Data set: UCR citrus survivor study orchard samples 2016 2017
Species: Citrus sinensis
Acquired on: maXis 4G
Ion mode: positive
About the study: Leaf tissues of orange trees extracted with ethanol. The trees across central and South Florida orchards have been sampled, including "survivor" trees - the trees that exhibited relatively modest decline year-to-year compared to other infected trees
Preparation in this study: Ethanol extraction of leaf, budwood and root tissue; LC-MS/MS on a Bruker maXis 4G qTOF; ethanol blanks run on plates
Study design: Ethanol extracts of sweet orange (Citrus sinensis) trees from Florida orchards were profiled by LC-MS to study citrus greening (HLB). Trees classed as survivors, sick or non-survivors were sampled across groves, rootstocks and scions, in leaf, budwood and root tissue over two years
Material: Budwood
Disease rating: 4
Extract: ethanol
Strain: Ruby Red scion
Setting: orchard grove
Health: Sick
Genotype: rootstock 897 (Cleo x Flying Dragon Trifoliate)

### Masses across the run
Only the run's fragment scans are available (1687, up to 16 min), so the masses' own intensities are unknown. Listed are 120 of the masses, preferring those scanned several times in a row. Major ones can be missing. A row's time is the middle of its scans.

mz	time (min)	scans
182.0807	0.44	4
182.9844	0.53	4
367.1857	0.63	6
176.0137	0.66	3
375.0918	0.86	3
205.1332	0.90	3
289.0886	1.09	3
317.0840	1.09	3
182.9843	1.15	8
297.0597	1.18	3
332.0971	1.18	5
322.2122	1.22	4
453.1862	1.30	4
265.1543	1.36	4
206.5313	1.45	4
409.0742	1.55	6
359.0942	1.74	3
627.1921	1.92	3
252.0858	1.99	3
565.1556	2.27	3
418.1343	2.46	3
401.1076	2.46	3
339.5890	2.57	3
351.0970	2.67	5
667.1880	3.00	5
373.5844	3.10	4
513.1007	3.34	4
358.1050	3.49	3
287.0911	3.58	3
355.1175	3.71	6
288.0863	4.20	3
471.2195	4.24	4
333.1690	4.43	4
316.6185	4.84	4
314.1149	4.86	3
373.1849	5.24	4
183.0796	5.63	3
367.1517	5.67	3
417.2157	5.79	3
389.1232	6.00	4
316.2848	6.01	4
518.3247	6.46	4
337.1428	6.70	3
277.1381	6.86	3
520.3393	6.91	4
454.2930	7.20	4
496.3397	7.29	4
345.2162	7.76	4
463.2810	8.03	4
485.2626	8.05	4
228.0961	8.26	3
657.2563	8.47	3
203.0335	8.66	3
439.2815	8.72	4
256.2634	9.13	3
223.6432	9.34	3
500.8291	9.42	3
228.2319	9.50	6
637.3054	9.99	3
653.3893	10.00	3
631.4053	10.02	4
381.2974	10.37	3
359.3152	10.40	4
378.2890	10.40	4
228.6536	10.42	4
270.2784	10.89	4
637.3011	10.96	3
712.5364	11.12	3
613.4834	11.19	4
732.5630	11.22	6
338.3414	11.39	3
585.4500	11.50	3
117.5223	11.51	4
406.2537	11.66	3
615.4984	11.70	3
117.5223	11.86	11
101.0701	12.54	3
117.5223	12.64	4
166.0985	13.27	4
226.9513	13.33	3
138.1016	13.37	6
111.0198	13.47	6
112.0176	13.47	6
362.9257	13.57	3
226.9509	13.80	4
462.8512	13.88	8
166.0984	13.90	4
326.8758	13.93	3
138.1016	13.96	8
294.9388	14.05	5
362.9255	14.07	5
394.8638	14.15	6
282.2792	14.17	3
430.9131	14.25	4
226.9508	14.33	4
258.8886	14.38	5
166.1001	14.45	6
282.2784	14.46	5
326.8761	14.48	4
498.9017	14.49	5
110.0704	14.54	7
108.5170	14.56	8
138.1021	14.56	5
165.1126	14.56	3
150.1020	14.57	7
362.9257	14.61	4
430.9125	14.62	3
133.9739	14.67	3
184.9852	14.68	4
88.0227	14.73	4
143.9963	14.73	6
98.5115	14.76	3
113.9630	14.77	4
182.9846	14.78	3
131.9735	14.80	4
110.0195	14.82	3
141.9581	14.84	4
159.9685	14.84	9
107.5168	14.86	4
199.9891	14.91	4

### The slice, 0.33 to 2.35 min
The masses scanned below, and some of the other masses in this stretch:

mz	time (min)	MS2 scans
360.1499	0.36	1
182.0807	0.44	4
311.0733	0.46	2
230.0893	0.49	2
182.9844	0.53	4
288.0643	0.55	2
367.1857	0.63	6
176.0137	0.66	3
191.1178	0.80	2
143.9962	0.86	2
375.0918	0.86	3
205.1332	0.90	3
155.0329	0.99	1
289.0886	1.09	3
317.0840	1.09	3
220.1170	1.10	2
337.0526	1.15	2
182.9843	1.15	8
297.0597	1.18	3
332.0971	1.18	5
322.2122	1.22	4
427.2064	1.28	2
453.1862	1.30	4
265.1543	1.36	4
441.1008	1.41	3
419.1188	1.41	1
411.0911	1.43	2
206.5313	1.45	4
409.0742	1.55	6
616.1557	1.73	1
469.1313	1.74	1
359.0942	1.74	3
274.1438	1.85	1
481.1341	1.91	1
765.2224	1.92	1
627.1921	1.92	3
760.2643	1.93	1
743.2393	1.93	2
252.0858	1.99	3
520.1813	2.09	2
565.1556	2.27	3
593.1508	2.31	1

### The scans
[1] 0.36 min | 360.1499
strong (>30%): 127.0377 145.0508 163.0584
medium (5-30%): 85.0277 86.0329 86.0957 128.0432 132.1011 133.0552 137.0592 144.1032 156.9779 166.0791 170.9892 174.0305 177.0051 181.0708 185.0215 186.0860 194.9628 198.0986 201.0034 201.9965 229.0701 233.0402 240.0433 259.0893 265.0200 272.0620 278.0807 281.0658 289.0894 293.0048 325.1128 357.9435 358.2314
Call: Ion formula C12H26NO11+; adduct and structure open. (p = 1.00).
Fragment ions: 85.0277: C4H5O2+; 127.0377: C6H7O3+; 137.0592: C8H9O2+; 163.0584: C6H11O5+ (C6H15NO6 lost); 181.0708: C6H13O6+ (C6H13NO5 lost); 229.0701: C10H13O6+; 272.0620: C7H14NO10+ (C5H12O lost); 289.0894: C12H17O8+; 325.1128: C12H21O10+ (H2O + NH3 lost)

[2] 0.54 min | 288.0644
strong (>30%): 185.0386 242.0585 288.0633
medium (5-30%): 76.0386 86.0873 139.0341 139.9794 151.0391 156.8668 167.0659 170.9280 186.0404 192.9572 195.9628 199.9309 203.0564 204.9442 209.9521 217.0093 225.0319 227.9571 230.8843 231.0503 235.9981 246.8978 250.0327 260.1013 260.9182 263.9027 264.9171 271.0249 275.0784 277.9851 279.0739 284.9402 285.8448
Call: Ion formula probably C10H14N3O5S+. (p = 0.51).
Fragment ions: 76.0386: C2H6NO2+; 139.0341: C2H7N2O5+ (C8H7NS lost); 151.0391: C8H7O3+ (C2H7N3O2S lost); 167.0659: C4H11N2O5+ (C6H3NS lost); 185.0386: C7H9N2O2S+ (C3H5NO3 lost); 225.0319: C9H9N2O3S+ (CH5NO2 lost); 242.0585: C9H12N3O3S+ (CH2O2 lost); 288.0633: C10H14N3O5S+ precursor

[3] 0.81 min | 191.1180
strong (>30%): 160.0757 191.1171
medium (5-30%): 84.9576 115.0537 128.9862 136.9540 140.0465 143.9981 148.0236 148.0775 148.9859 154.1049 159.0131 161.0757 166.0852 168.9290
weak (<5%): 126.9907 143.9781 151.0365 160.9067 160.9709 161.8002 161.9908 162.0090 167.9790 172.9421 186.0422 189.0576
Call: C11H15N2O+; most likely C11H14N2O as [M+H]+. No structure assigned. (p = 0.91). Class: Indoles and derivatives.
Fragment ions: 115.0537: C9H7+ (C2H8N2O lost); 160.0757: C10H10NO+ (CH5N lost); 191.1171: C11H15N2O+ precursor
Structure candidates for C11H14N2O [M+H]+, most likely first: N-Methylserotonin, CNCCc1c[nH]c2ccc(O)cc12: 0.32; Norpsilocin, CNCCc1c[nH]c2cccc(O)c12: 0.23; alline, CN1CCC2(O)c3ccccc3NC12: 0.06; none of these: 0.39

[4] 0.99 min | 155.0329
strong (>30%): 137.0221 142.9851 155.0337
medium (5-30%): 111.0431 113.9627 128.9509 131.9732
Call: C7H7O4+; most likely C7H6O4 as [M+H]+. No structure assigned. (p = 0.97). Class: Benzene and substituted derivatives.
Fragment ions: 111.0431: C6H7O2+ (CO2 lost); 137.0221: C7H5O3+ (H2O lost); 155.0337: C7H7O4+ precursor
Structure candidates for C7H6O4 [M+H]+, most likely first: 2,6-Dihydroxybenzoic acid, O=C(O)c1c(O)cccc1O: 0.22; 2,5-dihydroxybenzoic acid, O=C(O)c1cc(O)ccc1O: 0.08; 2,3-Dihydroxybenzoic acid, O=C(O)c1cccc(O)c1O: 0.07; 2,4-Dihydroxybenzoic acid, O=C(O)c1ccc(O)cc1O: 0.06; none of these: 0.57

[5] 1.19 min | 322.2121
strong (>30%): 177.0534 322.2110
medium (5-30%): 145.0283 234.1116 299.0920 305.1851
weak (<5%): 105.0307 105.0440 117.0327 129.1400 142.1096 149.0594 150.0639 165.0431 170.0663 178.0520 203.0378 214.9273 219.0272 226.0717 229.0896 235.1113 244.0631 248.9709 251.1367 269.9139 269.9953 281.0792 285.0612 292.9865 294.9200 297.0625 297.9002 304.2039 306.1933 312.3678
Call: C17H28N3O3+; most likely C17H27N3O3 as [M+H]+. No structure assigned. (p = 0.92).
Fragment ions: 105.0440: C6H5N2+; 117.0327: C8H5O+; 145.0283: C9H5O2+; 149.0594: C9H9O2+ (C8H19N3O lost); 177.0534: C10H9O3+ (C7H19N3 lost); 234.1116: C13H16NO3+ (C4H12N2 lost); 251.1367: C13H19N2O3+ (C4H9N lost); 305.1851: C17H25N2O3+ (NH3 lost); 322.2110: C17H28N3O3+ precursor
Structure candidates for C17H27N3O3 [M+H]+, most likely first: COc1cc(C=CC(=O)NCCCNCCCCN)ccc1O (in silico): 0.18; COc1cc(C=CC(=O)NCCCCNCCCN)ccc1O: 0.15; none of these: 0.67

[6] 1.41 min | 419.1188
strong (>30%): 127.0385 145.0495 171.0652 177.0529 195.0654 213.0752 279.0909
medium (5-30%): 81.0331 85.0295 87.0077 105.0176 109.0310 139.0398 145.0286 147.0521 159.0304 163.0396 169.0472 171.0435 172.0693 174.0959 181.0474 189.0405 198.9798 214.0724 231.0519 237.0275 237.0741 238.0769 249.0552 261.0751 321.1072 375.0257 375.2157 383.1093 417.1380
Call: C17H23O12+; most likely C17H22O12 as [M+H]+. No structure assigned. (p = 0.96). Class: Organooxygen compounds.
Fragment ions: 81.0331: C5H5O+; 85.0295: C4H5O2+; 87.0077: C3H3O3+; 105.0176: C3H5O4+; 127.0385: C6H7O3+; 139.0398: C7H7O3+; 145.0286: C9H5O2+; 145.0495: C6H9O4+; 163.0396: C9H7O3+; 171.0435: C11H7O2+; 171.0652: C8H11O4+; 177.0529: C10H9O3+; 181.0474: C9H9O4+; 195.0654: C10H11O4+; 213.0752: C10H13O5+; 237.0741: C12H13O5+ (C5H10O7 lost); 261.0751: C14H13O5+
Structure candidates for C17H22O12 [M+H]+, most likely first: COc1cc(OC2OC(COC(=O)CC(=O)O)C(O)C(O)C2O)cc(OC)c1O (in silico): 0.10; COc1cc(OC2OC(COC(=O)CC(=O)O)C(O)C(O)C2O)cc(O)c1OC (in silico): 0.03; none of these: 0.87

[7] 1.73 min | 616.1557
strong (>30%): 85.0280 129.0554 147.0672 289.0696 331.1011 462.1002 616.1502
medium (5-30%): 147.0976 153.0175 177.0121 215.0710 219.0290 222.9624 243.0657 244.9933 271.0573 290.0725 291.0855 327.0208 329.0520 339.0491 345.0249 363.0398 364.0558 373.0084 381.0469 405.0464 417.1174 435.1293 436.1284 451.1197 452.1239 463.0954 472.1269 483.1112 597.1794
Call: Tentative formulas, best first: C25H30NO17+ 0.08. Fragments with one fitting formula: 85.0280 C4H5O2+.

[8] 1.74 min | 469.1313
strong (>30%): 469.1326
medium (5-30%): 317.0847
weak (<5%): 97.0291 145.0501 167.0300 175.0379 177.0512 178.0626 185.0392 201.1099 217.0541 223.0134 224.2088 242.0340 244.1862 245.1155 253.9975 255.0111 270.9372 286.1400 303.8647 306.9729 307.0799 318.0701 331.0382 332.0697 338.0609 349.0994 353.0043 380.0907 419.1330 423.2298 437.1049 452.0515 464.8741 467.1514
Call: C19H26NaO12+; most likely C19H26O12 as [M+Na]+. No structure assigned. (p = 0.96).
Fragment ions: 97.0291: C5H5O2+; 145.0501: C6H9O4+; 167.0300: C6H8NaO4+; 175.0379: C10H7O3+; 177.0512: C8H10NaO3+; 217.0541: C5H13O9+; 437.1049: C18H22NaO11+ (CH4O lost); 469.1326: C19H26NaO12+ precursor

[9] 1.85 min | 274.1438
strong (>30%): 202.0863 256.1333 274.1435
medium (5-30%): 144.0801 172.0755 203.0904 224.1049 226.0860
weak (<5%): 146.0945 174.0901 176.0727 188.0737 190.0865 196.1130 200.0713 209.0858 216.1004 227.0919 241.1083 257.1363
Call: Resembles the [M+H]+ spectrum of Ribalinine (Cn1c2c(c(=O)c3ccccc31)CC(O)C(C)(C)O2, m/z 260.1281); the precursor differs by +CH2. (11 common, 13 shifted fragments) That gives C16H19NO3 ([M+H]+). The link is tentative.
Fragment ions: 144.0801: C10H10N+ (C6H10O3 lost); 146.0945: C10H12N+ (C6H8O3 lost); 172.0755: C11H10NO+ (C5H10O2 lost); 174.0901: C11H12NO+ (C5H8O2 lost); 190.0865: C11H12NO2+ (C5H8O lost); 196.1130: C14H14N+ (C2H6O3 lost); 200.0713: C12H10NO2+ (C4H10O lost); 202.0863: C12H12NO2+ (C4H8O lost); 216.1004: C13H14NO2+ (C3H6O lost); 224.1049: C15H14NO+; 226.0860: C14H12NO2+; 256.1333: C16H18NO2+ (H2O lost); 274.1435: C16H20NO3+ precursor

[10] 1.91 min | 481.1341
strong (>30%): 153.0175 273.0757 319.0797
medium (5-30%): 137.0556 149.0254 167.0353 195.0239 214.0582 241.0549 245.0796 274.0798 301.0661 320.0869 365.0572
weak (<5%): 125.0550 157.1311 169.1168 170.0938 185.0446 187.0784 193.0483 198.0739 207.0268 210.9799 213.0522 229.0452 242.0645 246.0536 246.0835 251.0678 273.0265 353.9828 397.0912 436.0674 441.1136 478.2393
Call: C22H25O12+; most likely C22H24O12 as [M+H]+. No structure assigned. (p = 0.94). Class: Flavonoids.
Fragment ions: 153.0175: C7H5O4+; 185.0446: C8H9O5+; 213.0522: C13H9O3+; 241.0549: C7H13O9+; 245.0796: C14H13O4+; 251.0678: C16H11O3+; 273.0757: C15H13O5+; 319.0797: C16H15O7+ (C6H10O5 lost)
Structure candidates for C22H24O12 [M+H]+, most likely first: COc1ccc(C2Oc3cc(OC4OC(CO)C(O)C(O)C4O)cc(O)c3C(=O)C2O)cc1O (in silico): 0.07; COc1cc(C2Oc3cc(OC4OC(CO)C(O)C(O)C4O)cc(O)c3C(=O)C2O)ccc1O (in silico): 0.06; none of these: 0.87

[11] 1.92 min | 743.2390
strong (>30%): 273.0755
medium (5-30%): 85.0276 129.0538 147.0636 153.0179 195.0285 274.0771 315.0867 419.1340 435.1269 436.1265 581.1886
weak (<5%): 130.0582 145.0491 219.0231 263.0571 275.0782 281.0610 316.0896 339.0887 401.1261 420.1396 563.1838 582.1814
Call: C33H43O19+; most likely C33H42O19 as [M+H]+. No structure assigned. (p = 0.98). Class: Flavonoids.
Fragment ions: 85.0276: C4H5O2+; 129.0538: C6H9O3+; 147.0636: C6H11O4+; 153.0179: C7H5O4+; 195.0285: C9H7O5+; 273.0755: C15H13O5+; 315.0867: C17H15O6+; 401.1261: C14H25O13+; 419.1340: C21H23O9+; 435.1269: C21H23O10+

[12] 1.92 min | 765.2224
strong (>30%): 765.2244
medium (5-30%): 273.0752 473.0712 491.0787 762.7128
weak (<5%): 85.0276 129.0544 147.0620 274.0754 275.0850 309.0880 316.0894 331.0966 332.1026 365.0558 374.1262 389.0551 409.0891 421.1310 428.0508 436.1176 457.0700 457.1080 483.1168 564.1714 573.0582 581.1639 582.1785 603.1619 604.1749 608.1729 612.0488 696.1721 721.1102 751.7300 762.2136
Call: Appears at about the same time as scan 11, and together they fit one molecule, C33H42O19, as [M+H]+ there and [M+Na]+ here. The ion is then C33H42NaO19+.
Fragment ions: 85.0276: C4H5O2+; 129.0544: C6H9O3+; 273.0752: C15H13O5+; 457.0700: C20H18NaO11+; 483.1168: C14H27O18+; 603.1619: C27H32NaO14+ (C6H10O5 lost); 765.2244: C33H42NaO19+ precursor

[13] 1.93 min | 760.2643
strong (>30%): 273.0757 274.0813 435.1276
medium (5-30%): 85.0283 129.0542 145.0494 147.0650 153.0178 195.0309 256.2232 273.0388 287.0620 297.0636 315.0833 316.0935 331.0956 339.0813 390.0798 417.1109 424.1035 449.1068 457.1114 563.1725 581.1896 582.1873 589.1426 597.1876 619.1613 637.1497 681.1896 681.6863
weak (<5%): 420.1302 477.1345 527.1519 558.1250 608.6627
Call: Elutes with scan 11, and together they fit one molecule, C33H42O19, as [M+H]+ there and [M+NH4]+ here. So this ion is probably C33H46NO19+.
Fragment ions: 85.0283: C4H5O2+; 129.0542: C6H9O3+; 145.0494: C6H9O4+; 147.0650: C6H11O4+; 153.0178: C7H5O4+; 273.0388: C14H9O6+; 273.0757: C15H13O5+; 315.0833: C17H15O6+; 331.0956: C21H15O4+; 390.0798: C18H16NO9+; 417.1109: C28H17O4+; 435.1276: C21H23O10+; 449.1068: C21H21O11+; 477.1345: C23H25O11+; 558.1250: C19H28NO18+; 563.1725: C27H31O13+ (C6H15NO6 lost); 582.1873: C19H36NO19+ (C14H10 lost); 589.1426: C24H29O17+ (C9H17NO2 lost)
Structure candidates for C33H42O19 [M+NH4]+, most likely first: CC1OC(OCC2OC(Oc3cc(O)c4c(c3)OC(c3ccc(OC5OC(CO)C(O)C(O)C5O)cc3)CC4=O)C(O)C(O)C2O)C(O)C(O)C1O: 0.16; CC1OC(OC2C(Oc3cc(O)c4c(c3)OC(c3ccc(O)cc3)CC4=O)OC(CO)C(O)C2O)C(O)C(O)C1OC1OC(CO)C(O)C(O)C1O: 0.11; CC1OC(OC2C(Oc3cc(O)c4c(c3)OC(c3ccc(OC5OC(CO)C(O)C(O)C5O)cc3)CC4=O)OC(CO)C(O)C2O)C(O)C(O)C1O: 0.09; none of these: 0.64

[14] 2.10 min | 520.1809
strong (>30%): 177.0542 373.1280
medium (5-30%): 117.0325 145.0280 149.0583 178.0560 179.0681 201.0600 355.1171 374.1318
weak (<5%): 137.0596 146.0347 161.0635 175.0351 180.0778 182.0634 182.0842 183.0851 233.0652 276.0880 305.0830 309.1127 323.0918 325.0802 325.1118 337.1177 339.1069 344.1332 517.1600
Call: Ion formula C25H30NO11+; adduct and structure open. (p = 0.97). Class: Carboxylic acids and derivatives.
Fragment ions: 117.0325: C8H5O+; 145.0280: C9H5O2+; 149.0583: C9H9O2+; 177.0542: C10H9O3+; 179.0681: C10H11O3+; 201.0600: C5H13O8+; 325.1118: C12H21O10+ (C13H9NO lost); 355.1171: C20H19O6+ (C5H11NO5 lost); 373.1280: C20H21O7+ (C5H9NO4 lost)

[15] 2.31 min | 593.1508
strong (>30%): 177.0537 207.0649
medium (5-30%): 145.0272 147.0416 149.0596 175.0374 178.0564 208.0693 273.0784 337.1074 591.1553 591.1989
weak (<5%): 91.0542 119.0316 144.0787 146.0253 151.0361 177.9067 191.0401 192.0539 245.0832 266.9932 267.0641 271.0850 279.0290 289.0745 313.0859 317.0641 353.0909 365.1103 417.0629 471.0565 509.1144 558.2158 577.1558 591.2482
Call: C27H29O15+; most likely C27H28O15 as [M+H]+. No structure assigned. (p = 0.92). Class: Organooxygen compounds.
Fragment ions: 145.0272: C9H5O2+; 149.0596: C9H9O2+; 175.0374: C10H7O3+; 177.0537: C10H9O3+; 207.0649: C11H11O4+; 267.0641: C16H11O4+; 273.0784: C8H17O10+; 289.0745: C8H17O11+; 317.0641: C16H13O7+; 337.1074: C20H17O5+; 417.0629: C16H17O13+ (C11H12O2 lost)

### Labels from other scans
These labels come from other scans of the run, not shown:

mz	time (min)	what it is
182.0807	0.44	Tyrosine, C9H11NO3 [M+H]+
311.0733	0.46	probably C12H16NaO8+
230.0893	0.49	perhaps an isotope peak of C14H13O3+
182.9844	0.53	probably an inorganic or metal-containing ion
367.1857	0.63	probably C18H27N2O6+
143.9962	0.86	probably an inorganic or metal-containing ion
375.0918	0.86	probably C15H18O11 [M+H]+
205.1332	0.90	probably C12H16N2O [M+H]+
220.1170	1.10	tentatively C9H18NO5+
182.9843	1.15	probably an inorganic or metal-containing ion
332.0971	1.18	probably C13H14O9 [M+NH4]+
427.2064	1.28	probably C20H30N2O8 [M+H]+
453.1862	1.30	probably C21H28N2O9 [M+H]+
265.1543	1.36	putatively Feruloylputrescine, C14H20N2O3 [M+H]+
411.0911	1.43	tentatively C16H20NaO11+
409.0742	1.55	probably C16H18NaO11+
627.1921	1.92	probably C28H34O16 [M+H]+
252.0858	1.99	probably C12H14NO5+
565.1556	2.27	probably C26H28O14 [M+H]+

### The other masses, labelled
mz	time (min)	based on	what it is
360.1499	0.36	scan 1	C12H26NO11+
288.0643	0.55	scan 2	tentatively C10H14N3O5S+
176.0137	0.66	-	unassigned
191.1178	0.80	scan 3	probably C11H14N2O [M+H]+
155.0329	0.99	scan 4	probably C7H6O4 [M+H]+
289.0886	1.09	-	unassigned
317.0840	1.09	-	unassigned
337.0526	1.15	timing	probably [M+Na]+ of the molecule that gives 332.0971 (C13H14O9)
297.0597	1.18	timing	probably [M+H-H2O]+ of the molecule that gives 332.0971 (C13H14O9)
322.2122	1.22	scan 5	probably C17H27N3O3 [M+H]+
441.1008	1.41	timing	probably [M+Na]+ of the molecule that gives 419.1188 (C17H22O12)
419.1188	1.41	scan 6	probably C17H22O12 [M+H]+
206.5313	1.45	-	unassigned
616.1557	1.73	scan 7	unassigned
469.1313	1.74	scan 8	probably C19H26O12 [M+Na]+
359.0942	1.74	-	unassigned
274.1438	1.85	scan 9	probably C16H19NO3 [M+H]+
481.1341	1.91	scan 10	probably C22H24O12 [M+H]+
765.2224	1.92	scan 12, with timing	probably [M+Na]+ of the molecule that gives 743.2393 (C33H42O19)
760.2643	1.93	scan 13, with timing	probably [M+NH4]+ of the molecule that gives 743.2393 (C33H42O19)
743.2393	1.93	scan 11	probably C33H42O19 [M+H]+
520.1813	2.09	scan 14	C25H30NO11+
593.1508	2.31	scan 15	probably C27H28O15 [M+H]+

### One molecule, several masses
- At 1.18 min, 3 masses probably come from one molecule, C13H14O9: 332.0971 [M+NH4]+, 337.0526 [M+Na]+ and 297.0597 [M+H-H2O]+.
- At 1.41 min, 2 masses probably come from one molecule, C17H22O12: 419.1188 [M+H]+ and 441.1008 [M+Na]+.
- At 1.93 min, 3 masses probably come from one molecule, C33H42O19: 743.2393 [M+H]+, 765.2224 [M+Na]+ and 760.2643 [M+NH4]+.